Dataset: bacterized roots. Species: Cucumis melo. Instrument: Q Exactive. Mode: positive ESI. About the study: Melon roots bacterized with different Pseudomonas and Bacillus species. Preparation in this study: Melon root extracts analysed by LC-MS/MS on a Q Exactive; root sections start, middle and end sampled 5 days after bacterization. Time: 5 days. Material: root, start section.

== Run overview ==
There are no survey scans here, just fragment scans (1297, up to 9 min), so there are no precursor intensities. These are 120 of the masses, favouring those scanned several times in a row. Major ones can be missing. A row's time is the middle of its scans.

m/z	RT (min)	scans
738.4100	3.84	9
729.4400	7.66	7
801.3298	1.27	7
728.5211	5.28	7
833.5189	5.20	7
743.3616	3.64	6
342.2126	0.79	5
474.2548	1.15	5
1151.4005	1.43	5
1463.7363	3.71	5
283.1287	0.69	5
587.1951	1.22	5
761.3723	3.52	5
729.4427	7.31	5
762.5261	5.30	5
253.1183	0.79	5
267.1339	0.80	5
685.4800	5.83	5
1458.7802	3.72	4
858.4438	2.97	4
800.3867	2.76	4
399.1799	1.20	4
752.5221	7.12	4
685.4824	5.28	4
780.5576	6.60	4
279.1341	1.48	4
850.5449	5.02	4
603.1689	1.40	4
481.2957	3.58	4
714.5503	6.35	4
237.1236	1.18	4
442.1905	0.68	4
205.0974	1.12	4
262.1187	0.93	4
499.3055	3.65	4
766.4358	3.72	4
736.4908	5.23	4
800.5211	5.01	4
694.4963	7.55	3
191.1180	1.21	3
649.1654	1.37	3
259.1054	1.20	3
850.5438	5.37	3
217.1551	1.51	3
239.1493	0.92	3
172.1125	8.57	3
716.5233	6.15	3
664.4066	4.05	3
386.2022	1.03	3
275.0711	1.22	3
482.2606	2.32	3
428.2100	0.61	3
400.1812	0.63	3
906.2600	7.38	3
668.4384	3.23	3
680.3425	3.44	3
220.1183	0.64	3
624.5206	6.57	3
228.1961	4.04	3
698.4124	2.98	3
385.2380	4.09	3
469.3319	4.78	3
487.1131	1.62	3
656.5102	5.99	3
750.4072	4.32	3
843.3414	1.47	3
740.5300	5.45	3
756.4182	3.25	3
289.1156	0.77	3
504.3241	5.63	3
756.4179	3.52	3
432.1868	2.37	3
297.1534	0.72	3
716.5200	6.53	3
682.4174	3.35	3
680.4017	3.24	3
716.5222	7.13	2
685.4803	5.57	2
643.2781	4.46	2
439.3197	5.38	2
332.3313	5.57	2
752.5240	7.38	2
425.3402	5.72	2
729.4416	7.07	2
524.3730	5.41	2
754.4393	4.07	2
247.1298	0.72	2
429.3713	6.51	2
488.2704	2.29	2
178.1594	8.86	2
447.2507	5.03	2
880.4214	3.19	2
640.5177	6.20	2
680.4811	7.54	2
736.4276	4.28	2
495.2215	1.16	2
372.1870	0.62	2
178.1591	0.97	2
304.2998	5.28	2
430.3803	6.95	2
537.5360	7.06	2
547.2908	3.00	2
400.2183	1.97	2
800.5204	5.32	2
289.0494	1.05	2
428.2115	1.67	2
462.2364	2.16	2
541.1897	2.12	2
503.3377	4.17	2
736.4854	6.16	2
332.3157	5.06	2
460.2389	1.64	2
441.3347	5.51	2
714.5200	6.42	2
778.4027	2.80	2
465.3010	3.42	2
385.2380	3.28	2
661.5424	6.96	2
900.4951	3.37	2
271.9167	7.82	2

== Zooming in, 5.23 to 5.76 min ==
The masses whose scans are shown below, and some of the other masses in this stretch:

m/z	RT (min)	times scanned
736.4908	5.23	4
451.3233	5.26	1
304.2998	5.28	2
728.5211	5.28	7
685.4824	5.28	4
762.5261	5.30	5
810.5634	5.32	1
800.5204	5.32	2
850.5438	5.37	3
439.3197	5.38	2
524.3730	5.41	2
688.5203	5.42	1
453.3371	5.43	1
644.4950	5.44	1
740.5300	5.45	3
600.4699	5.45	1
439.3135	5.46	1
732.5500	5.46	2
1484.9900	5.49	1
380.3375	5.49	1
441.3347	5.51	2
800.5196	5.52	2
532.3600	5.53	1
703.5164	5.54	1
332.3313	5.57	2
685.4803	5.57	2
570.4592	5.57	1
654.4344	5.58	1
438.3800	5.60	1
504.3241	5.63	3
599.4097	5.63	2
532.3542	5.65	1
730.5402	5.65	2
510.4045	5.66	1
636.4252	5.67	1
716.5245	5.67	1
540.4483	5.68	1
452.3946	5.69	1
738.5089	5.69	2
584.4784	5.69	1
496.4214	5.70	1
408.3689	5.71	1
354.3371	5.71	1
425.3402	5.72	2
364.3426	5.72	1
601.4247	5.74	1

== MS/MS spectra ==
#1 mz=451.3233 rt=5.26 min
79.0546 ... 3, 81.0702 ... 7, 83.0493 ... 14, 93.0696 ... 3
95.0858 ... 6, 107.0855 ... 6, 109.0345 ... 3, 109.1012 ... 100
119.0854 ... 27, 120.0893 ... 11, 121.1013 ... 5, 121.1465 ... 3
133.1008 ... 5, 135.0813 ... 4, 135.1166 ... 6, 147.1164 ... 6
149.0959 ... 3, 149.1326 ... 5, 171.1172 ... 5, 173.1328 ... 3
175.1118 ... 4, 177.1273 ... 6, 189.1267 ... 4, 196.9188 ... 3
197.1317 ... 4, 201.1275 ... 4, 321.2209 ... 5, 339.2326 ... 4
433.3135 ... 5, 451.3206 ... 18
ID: Formula candidates: C30H43O3+ 0.76. If C30H43O3+: assigned product ions: 339.2326 C23H31O2+, 321.2209 C23H29O+, 189.1267 C13H17O+, 177.1273 C12H17O+, 175.1118 C12H15O+, 171.1172 C13H15+, 149.1326 C11H17+, 147.1164 C11H15+, 135.1166 C10H15+, 133.1008 C10H13+, 121.1013 C9H13+, 119.0854 C9H11+, 109.1012 C8H13+, 107.0855 C8H11+, 95.0858 C7H11+, 83.0493 C5H7O+, 81.0702 C6H9+.

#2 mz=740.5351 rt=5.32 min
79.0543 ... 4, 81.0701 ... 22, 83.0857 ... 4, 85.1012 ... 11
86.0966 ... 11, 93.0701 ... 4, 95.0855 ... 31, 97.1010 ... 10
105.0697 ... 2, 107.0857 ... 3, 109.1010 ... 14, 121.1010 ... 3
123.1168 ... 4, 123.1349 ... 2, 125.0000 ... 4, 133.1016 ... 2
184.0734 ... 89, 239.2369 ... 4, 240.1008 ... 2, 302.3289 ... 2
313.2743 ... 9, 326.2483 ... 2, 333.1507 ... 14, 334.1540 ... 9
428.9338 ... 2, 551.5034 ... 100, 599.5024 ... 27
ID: Fragments with one fitting formula: 109.1010 C8H13+, 97.1010 C7H13+, 95.0855 C7H11+, 86.0966 C5H12N+, 85.1012 C6H13+, 81.0701 C6H9+.

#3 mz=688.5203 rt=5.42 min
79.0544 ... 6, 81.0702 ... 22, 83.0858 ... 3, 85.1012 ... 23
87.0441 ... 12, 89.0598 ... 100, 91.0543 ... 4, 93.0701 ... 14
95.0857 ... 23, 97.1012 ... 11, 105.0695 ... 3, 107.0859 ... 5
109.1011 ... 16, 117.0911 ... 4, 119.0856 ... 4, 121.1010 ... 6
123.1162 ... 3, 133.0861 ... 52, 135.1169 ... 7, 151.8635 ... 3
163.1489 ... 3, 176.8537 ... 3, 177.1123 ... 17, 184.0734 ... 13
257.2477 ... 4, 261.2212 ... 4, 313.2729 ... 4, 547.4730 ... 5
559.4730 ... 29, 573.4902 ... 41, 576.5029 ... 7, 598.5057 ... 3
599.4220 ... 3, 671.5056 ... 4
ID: Likely formula C34H70O12 ([M+NH4]+, ion C34H74NO12+).
Fragment ions: 79.0544: C6H7+ | 81.0702: C6H9+ | 85.1012: C6H13+ | 87.0441: C4H7O2+ | 89.0598: C4H9O2+ | 93.0701: C7H9+ | 95.0857: C7H11+ | 97.1012: C7H13+ | 107.0859: C8H11+ | 109.1011: C8H13+ | 117.0911: C6H13O2+ | 121.1010: C9H13+ | 133.0861: C6H13O3+ | 135.1169: C10H15+ | 177.1123: C8H17O4+ | 261.2212: C18H29O+
Structure candidates for C34H70O12 [M+NH4]+, most likely first: CCCCCCCCCCCCOCCOCCOCCOCCOCCOCCOCCOCCOCCOCCOCCO (50%) | something else (50%)

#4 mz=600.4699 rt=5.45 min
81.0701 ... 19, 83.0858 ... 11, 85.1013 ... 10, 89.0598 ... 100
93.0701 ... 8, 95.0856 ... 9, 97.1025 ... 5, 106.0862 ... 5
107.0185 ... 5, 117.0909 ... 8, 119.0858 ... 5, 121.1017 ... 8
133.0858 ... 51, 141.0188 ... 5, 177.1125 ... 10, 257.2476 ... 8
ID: Composition C30H66NO10+; not identified further.
Fragment ions: 81.0701: C6H9+ | 83.0858: C6H11+ | 85.1013: C6H13+ | 89.0598: C4H9O2+ | 93.0701: C7H9+ | 95.0856: C7H11+ | 117.0909: C6H13O2+ | 119.0858: C9H11+ | 121.1017: C9H13+ | 133.0858: C6H13O3+ | 141.0188: C6H5O4+ | 177.1125: C8H17O4+ | 257.2476: C16H33O2+

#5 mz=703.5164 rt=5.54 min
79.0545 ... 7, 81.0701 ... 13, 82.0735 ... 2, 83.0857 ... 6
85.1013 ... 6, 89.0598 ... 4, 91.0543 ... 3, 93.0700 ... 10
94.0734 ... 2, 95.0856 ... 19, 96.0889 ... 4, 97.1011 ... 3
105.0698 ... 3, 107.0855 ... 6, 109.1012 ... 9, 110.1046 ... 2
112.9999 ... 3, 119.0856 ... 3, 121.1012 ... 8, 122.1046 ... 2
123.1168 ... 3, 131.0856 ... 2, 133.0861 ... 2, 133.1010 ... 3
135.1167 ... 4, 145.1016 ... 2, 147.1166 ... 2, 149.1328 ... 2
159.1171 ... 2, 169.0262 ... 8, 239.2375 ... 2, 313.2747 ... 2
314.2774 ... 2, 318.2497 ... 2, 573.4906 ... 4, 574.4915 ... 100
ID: Fragments with one fitting formula: 121.1012 C9H13+, 109.1012 C8H13+, 107.0855 C8H11+, 95.0856 C7H11+, 93.0700 C7H9+, 85.1013 C6H13+, 83.0857 C6H11+, 81.0701 C6H9+, 79.0545 C6H7+.

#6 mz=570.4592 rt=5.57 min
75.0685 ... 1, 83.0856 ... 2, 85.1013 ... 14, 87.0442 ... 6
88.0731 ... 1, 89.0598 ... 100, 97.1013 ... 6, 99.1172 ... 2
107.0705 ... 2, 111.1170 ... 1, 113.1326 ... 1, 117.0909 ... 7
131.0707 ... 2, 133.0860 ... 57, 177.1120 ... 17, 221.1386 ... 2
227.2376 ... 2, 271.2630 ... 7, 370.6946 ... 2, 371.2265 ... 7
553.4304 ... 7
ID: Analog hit: Polidocanol | CCCCCCCCCCCCOCCOCCOCCOCCOCCOCCOCCOCCOCCO | [M+NH4]+ | delta -30.0106 | -CH2O. 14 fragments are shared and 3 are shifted. Ion C29H64NO9+, neutral C29H60O9. The scaffold is a hypothesis.
Fragment ions: 83.0856: C6H11+ | 85.1013: C6H13+ | 87.0442: C4H7O2+ | 89.0598: C4H9O2+ | 97.1013: C7H13+ | 99.1172: C7H15+ | 107.0705: C4H11O3+ | 111.1170: C8H15+ | 113.1326: C8H17+ | 117.0909: C6H13O2+ | 131.0707: C6H11O3+ | 133.0860: C6H13O3+ | 177.1120: C8H17O4+ | 221.1386: C10H21O5+ | 227.2376: C15H31O+ | 271.2630: C17H35O2+ | 371.2265: C16H35O9+ | 553.4304: C29H61O9+ (loss of NH3)

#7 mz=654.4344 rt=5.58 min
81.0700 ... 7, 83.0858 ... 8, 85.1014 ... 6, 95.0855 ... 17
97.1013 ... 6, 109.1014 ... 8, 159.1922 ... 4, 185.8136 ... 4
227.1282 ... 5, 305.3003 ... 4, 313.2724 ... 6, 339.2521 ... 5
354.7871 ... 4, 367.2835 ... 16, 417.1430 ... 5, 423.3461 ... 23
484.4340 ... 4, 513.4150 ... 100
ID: Tentative composition C32H65NO10P+.
Fragment ions: 81.0700: C6H9+ | 83.0858: C6H11+ | 85.1014: C6H13+ | 95.0855: C7H11+ | 97.1013: C7H13+ | 109.1014: C8H13+ | 227.1282: C12H19O4+ | 313.2724: C19H37O3+ | 339.2521: C20H35O4+ | 367.2835: C22H39O4+ | 423.3461: C26H47O4+ | 484.4340: C29H58NO4+ | 513.4150: C30H57O6+

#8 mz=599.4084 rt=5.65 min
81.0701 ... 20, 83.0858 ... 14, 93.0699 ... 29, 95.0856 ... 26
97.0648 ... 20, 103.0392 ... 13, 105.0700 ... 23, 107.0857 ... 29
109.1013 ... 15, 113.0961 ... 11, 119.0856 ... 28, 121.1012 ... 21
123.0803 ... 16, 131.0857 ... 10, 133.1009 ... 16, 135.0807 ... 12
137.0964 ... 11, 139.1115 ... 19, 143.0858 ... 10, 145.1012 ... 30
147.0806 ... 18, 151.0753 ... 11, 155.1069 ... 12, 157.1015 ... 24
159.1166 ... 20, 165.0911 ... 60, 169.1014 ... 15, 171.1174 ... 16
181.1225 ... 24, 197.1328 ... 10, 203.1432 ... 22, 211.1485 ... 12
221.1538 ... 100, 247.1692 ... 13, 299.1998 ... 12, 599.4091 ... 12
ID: Tentative composition C40H55O4+.
Fragment ions: 81.0701: C6H9+ | 83.0858: C6H11+ | 93.0699: C7H9+ | 95.0856: C7H11+ | 97.0648: C6H9O+ | 103.0392: C4H7O3+ | 105.0700: C8H9+ | 107.0857: C8H11+ | 109.1013: C8H13+ | 113.0961: C7H13O+ | 119.0856: C9H11+ | 121.1012: C9H13+ | 123.0803: C8H11O+ | 131.0857: C10H11+ | 133.1009: C10H13+ | 135.0807: C9H11O+ | 137.0964: C9H13O+ | 139.1115: C9H15O+ | 143.0858: C11H11+ | 145.1012: C11H13+ | 147.0806: C10H11O+ | 151.0753: C9H11O2+ | 155.1069: C9H15O2+ | 157.1015: C12H13+ | 159.1166: C12H15+ | 165.0911: C10H13O2+ | 169.1014: C13H13+ | 171.1174: C13H15+ | 181.1225: C11H17O2+ | 197.1328: C15H17+ | 203.1432: C14H19O+ | 211.1485: C16H19+ | 221.1538: C14H21O2+ | 247.1692: C16H23O2+ | 299.1998: C20H27O2+ | 599.4091: C40H55O4+ precursor

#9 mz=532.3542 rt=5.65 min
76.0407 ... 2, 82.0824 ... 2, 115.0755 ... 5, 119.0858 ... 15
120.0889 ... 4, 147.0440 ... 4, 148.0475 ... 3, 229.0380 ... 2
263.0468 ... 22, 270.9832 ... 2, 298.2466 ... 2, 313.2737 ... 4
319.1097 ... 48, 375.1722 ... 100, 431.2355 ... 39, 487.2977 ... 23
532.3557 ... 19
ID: Mass differences fit C2H7N to 487.2977. Fragments with one fitting formula: 119.0858 C9H11+.

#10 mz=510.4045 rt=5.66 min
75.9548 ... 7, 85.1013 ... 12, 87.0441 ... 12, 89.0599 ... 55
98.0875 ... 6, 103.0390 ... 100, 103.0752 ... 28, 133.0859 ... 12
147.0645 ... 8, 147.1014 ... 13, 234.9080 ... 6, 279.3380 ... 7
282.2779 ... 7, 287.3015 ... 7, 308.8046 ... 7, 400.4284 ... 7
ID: Fragments with one fitting formula: 133.0859 C6H13O3+, 103.0390 C4H7O3+, 89.0599 C4H9O2+, 87.0441 C4H7O2+, 85.1013 C6H13+. Possible markers: 89.0599 (polyethylene glycol unit).

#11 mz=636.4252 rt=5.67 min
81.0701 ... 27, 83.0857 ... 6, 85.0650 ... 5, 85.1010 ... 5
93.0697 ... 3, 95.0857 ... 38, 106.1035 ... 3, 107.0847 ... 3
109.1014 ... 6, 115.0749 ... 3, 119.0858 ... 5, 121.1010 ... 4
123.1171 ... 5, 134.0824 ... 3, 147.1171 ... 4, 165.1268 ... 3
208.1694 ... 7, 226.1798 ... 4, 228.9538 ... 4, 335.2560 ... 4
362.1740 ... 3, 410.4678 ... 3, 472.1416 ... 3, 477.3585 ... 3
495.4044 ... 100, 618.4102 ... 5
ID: Composition C32H63NO9P+; not identified further. Likely class: Glycerophospholipids.
Fragment ions: 81.0701: C6H9+ | 83.0857: C6H11+ | 85.0650: C5H9O+ | 85.1010: C6H13+ | 95.0857: C7H11+ | 109.1014: C8H13+ | 119.0858: C9H11+ | 123.1171: C9H15+ | 147.1171: C11H15+ | 208.1694: C13H22NO+ | 495.4044: C30H55O5+ | 618.4102: C32H61NO8P+ (loss of H2O)

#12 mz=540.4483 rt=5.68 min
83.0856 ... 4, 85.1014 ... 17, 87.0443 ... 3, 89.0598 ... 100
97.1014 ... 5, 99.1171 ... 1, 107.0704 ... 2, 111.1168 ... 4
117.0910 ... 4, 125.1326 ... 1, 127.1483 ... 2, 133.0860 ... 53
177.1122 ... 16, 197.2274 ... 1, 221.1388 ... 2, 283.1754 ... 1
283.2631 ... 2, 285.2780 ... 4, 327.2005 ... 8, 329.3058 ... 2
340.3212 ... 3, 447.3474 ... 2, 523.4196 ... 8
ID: [M+NH4]+ of C28H58O8; a weak lead is CCCCCCCCCCCCCCOCCOCCOCCOCCOCCOCCOCCO or something close to it.
Fragment ions: 85.1014: C6H13+ | 97.1014: C7H13+ | 117.0910: C6H13O2+ | 285.2780: C18H37O2+ | 327.2005: C14H31O8+ | 523.4196: C28H59O8+ (loss of NH3)

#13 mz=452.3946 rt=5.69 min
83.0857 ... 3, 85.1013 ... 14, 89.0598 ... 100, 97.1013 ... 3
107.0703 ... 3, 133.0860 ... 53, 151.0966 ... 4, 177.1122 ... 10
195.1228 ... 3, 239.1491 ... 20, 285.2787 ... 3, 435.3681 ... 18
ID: [M+NH4]+ of C24H50O6; probably CCCCCCCCCCCCCCOCCOCCOCCOCCOCCO or a near isomer.
Fragment ions: 85.1013: C6H13+ | 151.0966: C6H15O4+ | 239.1491: C10H23O6+ | 435.3681: C24H51O6+ (loss of NH3)

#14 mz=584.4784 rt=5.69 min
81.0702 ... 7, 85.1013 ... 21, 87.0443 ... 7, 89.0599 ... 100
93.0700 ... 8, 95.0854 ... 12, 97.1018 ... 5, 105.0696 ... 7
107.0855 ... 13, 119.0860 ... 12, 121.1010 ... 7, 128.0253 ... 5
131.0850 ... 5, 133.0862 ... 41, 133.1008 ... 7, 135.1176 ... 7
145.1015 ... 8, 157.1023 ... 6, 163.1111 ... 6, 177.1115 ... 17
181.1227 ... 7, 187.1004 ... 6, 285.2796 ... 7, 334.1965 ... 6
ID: Fragments with one fitting formula: 145.1015 C11H13+, 135.1176 C10H15+, 133.1008 C10H13+, 133.0862 C6H13O3+, 131.0850 C10H11+, 121.1010 C9H13+, 119.0860 C9H11+, 107.0855 C8H11+, 105.0696 C8H9+, 97.1018 C7H13+, 95.0854 C7H11+, 93.0700 C7H9+, 89.0599 C4H9O2+, 87.0443 C4H7O2+, 85.1013 C6H13+, 81.0702 C6H9+. Possible markers: 133.0862 (polyethylene glycol unit), 89.0599 (polyethylene glycol unit).

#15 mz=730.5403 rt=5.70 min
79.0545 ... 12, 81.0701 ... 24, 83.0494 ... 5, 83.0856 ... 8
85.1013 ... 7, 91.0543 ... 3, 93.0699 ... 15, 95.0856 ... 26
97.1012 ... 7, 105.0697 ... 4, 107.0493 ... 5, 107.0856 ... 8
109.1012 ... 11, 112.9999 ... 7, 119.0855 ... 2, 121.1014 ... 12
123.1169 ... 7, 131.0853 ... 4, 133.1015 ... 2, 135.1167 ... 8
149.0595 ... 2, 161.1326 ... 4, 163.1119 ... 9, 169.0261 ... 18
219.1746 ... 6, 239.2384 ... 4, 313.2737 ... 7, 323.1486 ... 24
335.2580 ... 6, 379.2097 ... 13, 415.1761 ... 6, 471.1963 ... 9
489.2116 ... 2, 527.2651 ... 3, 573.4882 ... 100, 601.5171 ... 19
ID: Likely formula C40H73O8P ([M+NH4]+, ion C40H77NO8P+). Likely class: Glycerophospholipids.
Fragment ions: 79.0545: C6H7+ | 81.0701: C6H9+ | 83.0494: C5H7O+ | 83.0856: C6H11+ | 85.1013: C6H13+ | 93.0699: C7H9+ | 95.0856: C7H11+ | 97.1012: C7H13+ | 105.0697: C8H9+ | 107.0493: C7H7O+ | 107.0856: C8H11+ | 109.1012: C8H13+ | 112.9999: CH6O4P+ | 121.1014: C9H13+ | 123.1169: C9H15+ | 131.0853: C10H11+ | 135.1167: C10H15+ | 161.1326: C12H17+ | 163.1119: C11H15O+ | 169.0261: C4H10O5P+ | 219.1746: C15H23O+ | 313.2737: C19H37O3+ | 335.2580: C21H35O3+ | 573.4882: C37H65O4+ | 601.5171: C39H69O4+
Structure candidates for C40H73O8P [M+NH4]+, most likely first: CCC=CCC=CCC=CCCCCCCCCCC(=O)OC(COC(=O)CCCCCCCCCCCCCCC)COP(=O)(O)OC (10%) | CCC=CCC=CCC=CCCCCCCCC(=O)OC(COC(=O)CCCCCCCCCCCCCCC)COP(=O)(O)OCCC (in silico) (5%) | CCC=CCC=CCC=CCCCCCCCC(=O)OC(COC(=O)CCCCCCCCCCCCCCCCC)COP(=O)(O)OC (4%) | something else (81%)

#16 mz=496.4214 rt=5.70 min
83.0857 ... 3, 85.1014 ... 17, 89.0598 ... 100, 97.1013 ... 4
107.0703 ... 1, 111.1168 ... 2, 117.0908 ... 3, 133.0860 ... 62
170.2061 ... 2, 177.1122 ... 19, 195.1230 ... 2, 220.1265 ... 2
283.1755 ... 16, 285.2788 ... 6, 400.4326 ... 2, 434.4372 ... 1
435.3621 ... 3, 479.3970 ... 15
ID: [M+NH4]+ of C26H54O7; a weak lead is 3,6,9,12,15,18-Hexaoxadotriacontan-1-ol, CCCCCCCCCCCCCCOCCOCCOCCOCCOCCOCCO or something close to it.
Fragment ions: 85.1014: C6H13+ | 283.1755: C12H27O7+

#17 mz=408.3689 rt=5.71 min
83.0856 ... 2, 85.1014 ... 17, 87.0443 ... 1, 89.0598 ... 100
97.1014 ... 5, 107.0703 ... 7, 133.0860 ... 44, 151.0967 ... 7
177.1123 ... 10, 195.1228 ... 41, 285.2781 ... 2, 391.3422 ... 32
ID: [M+NH4]+ of C22H46O5; a weak lead is 2-[2-[2-(2-tetradecoxyethoxy)ethoxy]ethoxy]ethanol, CCCCCCCCCCCCCCOCCOCCOCCOCCO or something close to it.
Fragment ions: 85.1014: C6H13+ | 97.1014: C7H13+ | 107.0703: C4H11O3+ | 151.0967: C6H15O4+ | 195.1228: C8H19O5+ | 391.3422: C22H47O5+ (loss of NH3)

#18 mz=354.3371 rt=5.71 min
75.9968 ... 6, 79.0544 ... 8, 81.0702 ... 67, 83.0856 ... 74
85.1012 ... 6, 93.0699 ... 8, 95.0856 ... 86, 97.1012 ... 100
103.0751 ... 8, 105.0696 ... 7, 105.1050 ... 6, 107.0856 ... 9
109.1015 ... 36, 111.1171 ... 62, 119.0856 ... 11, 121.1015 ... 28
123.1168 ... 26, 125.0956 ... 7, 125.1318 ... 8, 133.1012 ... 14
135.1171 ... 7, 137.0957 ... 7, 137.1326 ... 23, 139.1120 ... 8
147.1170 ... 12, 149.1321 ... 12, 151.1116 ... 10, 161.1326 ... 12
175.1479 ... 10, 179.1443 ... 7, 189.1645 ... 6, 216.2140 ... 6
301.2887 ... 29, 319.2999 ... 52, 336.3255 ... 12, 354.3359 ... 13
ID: Composition C22H44NO2+; not identified further.
Fragment ions: 79.0544: C6H7+ | 81.0702: C6H9+ | 83.0856: C6H11+ | 85.1012: C6H13+ | 93.0699: C7H9+ | 95.0856: C7H11+ | 97.1012: C7H13+ | 103.0751: C5H11O2+ | 105.0696: C8H9+ | 107.0856: C8H11+ | 109.1015: C8H13+ | 111.1171: C8H15+ | 119.0856: C9H11+ | 121.1015: C9H13+ | 123.1168: C9H15+ | 125.0956: C8H13O+ | 125.1318: C9H17+ | 133.1012: C10H13+ | 135.1171: C10H15+ | 137.0957: C9H13O+ | 137.1326: C10H17+ | 139.1120: C9H15O+ | 147.1170: C11H15+ | 149.1321: C11H17+ | 151.1116: C10H15O+ | 161.1326: C12H17+ | 175.1479: C13H19+ | 189.1645: C14H21+ | 301.2887: C22H37+ (loss of 2 H2O + NH3) | 319.2999: C22H39O+ (loss of H2O + NH3) | 336.3255: C22H42NO+ (loss of H2O) | 354.3359: C22H44NO2+ precursor

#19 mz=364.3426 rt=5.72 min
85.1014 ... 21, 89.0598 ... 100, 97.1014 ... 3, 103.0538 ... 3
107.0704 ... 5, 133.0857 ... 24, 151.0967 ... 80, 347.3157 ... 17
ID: [M+NH4]+ of C20H42O4; a weak lead is 2-[2-(2-tetradecoxyethoxy)ethoxy]ethanol, CCCCCCCCCCCCCCOCCOCCOCCO or something close to it.
Fragment ions: 85.1014: C6H13+ | 107.0704: C4H11O3+ | 151.0967: C6H15O4+ | 347.3157: C20H43O4+ (loss of NH3)

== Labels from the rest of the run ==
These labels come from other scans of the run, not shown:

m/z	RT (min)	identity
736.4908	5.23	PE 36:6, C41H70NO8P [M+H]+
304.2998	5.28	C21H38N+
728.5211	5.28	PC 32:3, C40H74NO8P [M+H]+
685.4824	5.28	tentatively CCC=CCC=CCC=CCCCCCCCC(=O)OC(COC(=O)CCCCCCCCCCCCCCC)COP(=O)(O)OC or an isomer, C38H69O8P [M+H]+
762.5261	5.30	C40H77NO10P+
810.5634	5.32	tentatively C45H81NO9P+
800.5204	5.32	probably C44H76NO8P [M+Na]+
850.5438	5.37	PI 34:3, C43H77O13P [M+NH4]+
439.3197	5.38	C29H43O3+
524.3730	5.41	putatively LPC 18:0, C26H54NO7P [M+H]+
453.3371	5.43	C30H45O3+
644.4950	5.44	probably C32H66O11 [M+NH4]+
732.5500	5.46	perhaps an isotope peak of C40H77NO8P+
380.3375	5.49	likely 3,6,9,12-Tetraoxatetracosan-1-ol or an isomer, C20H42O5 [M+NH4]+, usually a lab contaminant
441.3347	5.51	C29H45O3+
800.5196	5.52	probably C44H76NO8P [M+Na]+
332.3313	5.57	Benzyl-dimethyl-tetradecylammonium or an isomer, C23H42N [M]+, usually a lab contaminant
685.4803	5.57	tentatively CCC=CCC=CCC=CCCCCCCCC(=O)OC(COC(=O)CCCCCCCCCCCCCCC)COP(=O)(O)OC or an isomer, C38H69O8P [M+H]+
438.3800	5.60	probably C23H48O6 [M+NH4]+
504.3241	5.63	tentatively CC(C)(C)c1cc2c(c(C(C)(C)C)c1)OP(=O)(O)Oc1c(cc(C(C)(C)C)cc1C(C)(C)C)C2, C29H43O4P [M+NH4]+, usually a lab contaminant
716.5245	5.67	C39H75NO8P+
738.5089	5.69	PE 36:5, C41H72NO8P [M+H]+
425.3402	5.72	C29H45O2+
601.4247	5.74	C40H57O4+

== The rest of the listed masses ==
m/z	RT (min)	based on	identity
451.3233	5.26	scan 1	not assigned
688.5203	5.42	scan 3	probably C34H70O12 [M+NH4]+
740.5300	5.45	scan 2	not assigned
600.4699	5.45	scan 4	C30H66NO10+
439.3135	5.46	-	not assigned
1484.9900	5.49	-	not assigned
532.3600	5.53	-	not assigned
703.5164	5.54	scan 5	not assigned
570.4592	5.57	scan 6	probably C29H60O9 [M+NH4]+
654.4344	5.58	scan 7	tentatively C32H65NO10P+
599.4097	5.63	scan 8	tentatively C40H55O4+
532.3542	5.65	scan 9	not assigned
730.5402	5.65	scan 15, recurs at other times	probably C40H73O8P [M+NH4]+ (perhaps background, or a peak's tail)
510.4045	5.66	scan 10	not assigned
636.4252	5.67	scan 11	C32H63NO9P+
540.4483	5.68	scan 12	tentatively CCCCCCCCCCCCCCOCCOCCOCCOCCOCCOCCOCCO or an isomer, C28H58O8 [M+NH4]+, usually a lab contaminant
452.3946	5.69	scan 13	likely CCCCCCCCCCCCCCOCCOCCOCCOCCOCCO or an isomer, C24H50O6 [M+NH4]+, usually a lab contaminant
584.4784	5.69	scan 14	not assigned
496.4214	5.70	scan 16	tentatively 3,6,9,12,15,18-Hexaoxadotriacontan-1-ol or an isomer, C26H54O7 [M+NH4]+, usually a lab contaminant
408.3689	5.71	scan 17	tentatively 2-[2-[2-(2-tetradecoxyethoxy)ethoxy]ethoxy]ethanol or an isomer, C22H46O5 [M+NH4]+, usually a lab contaminant
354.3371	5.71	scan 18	C22H44NO2+
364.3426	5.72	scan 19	tentatively 2-[2-(2-tetradecoxyethoxy)ethoxy]ethanol or an isomer, C20H42O4 [M+NH4]+, usually a lab contaminant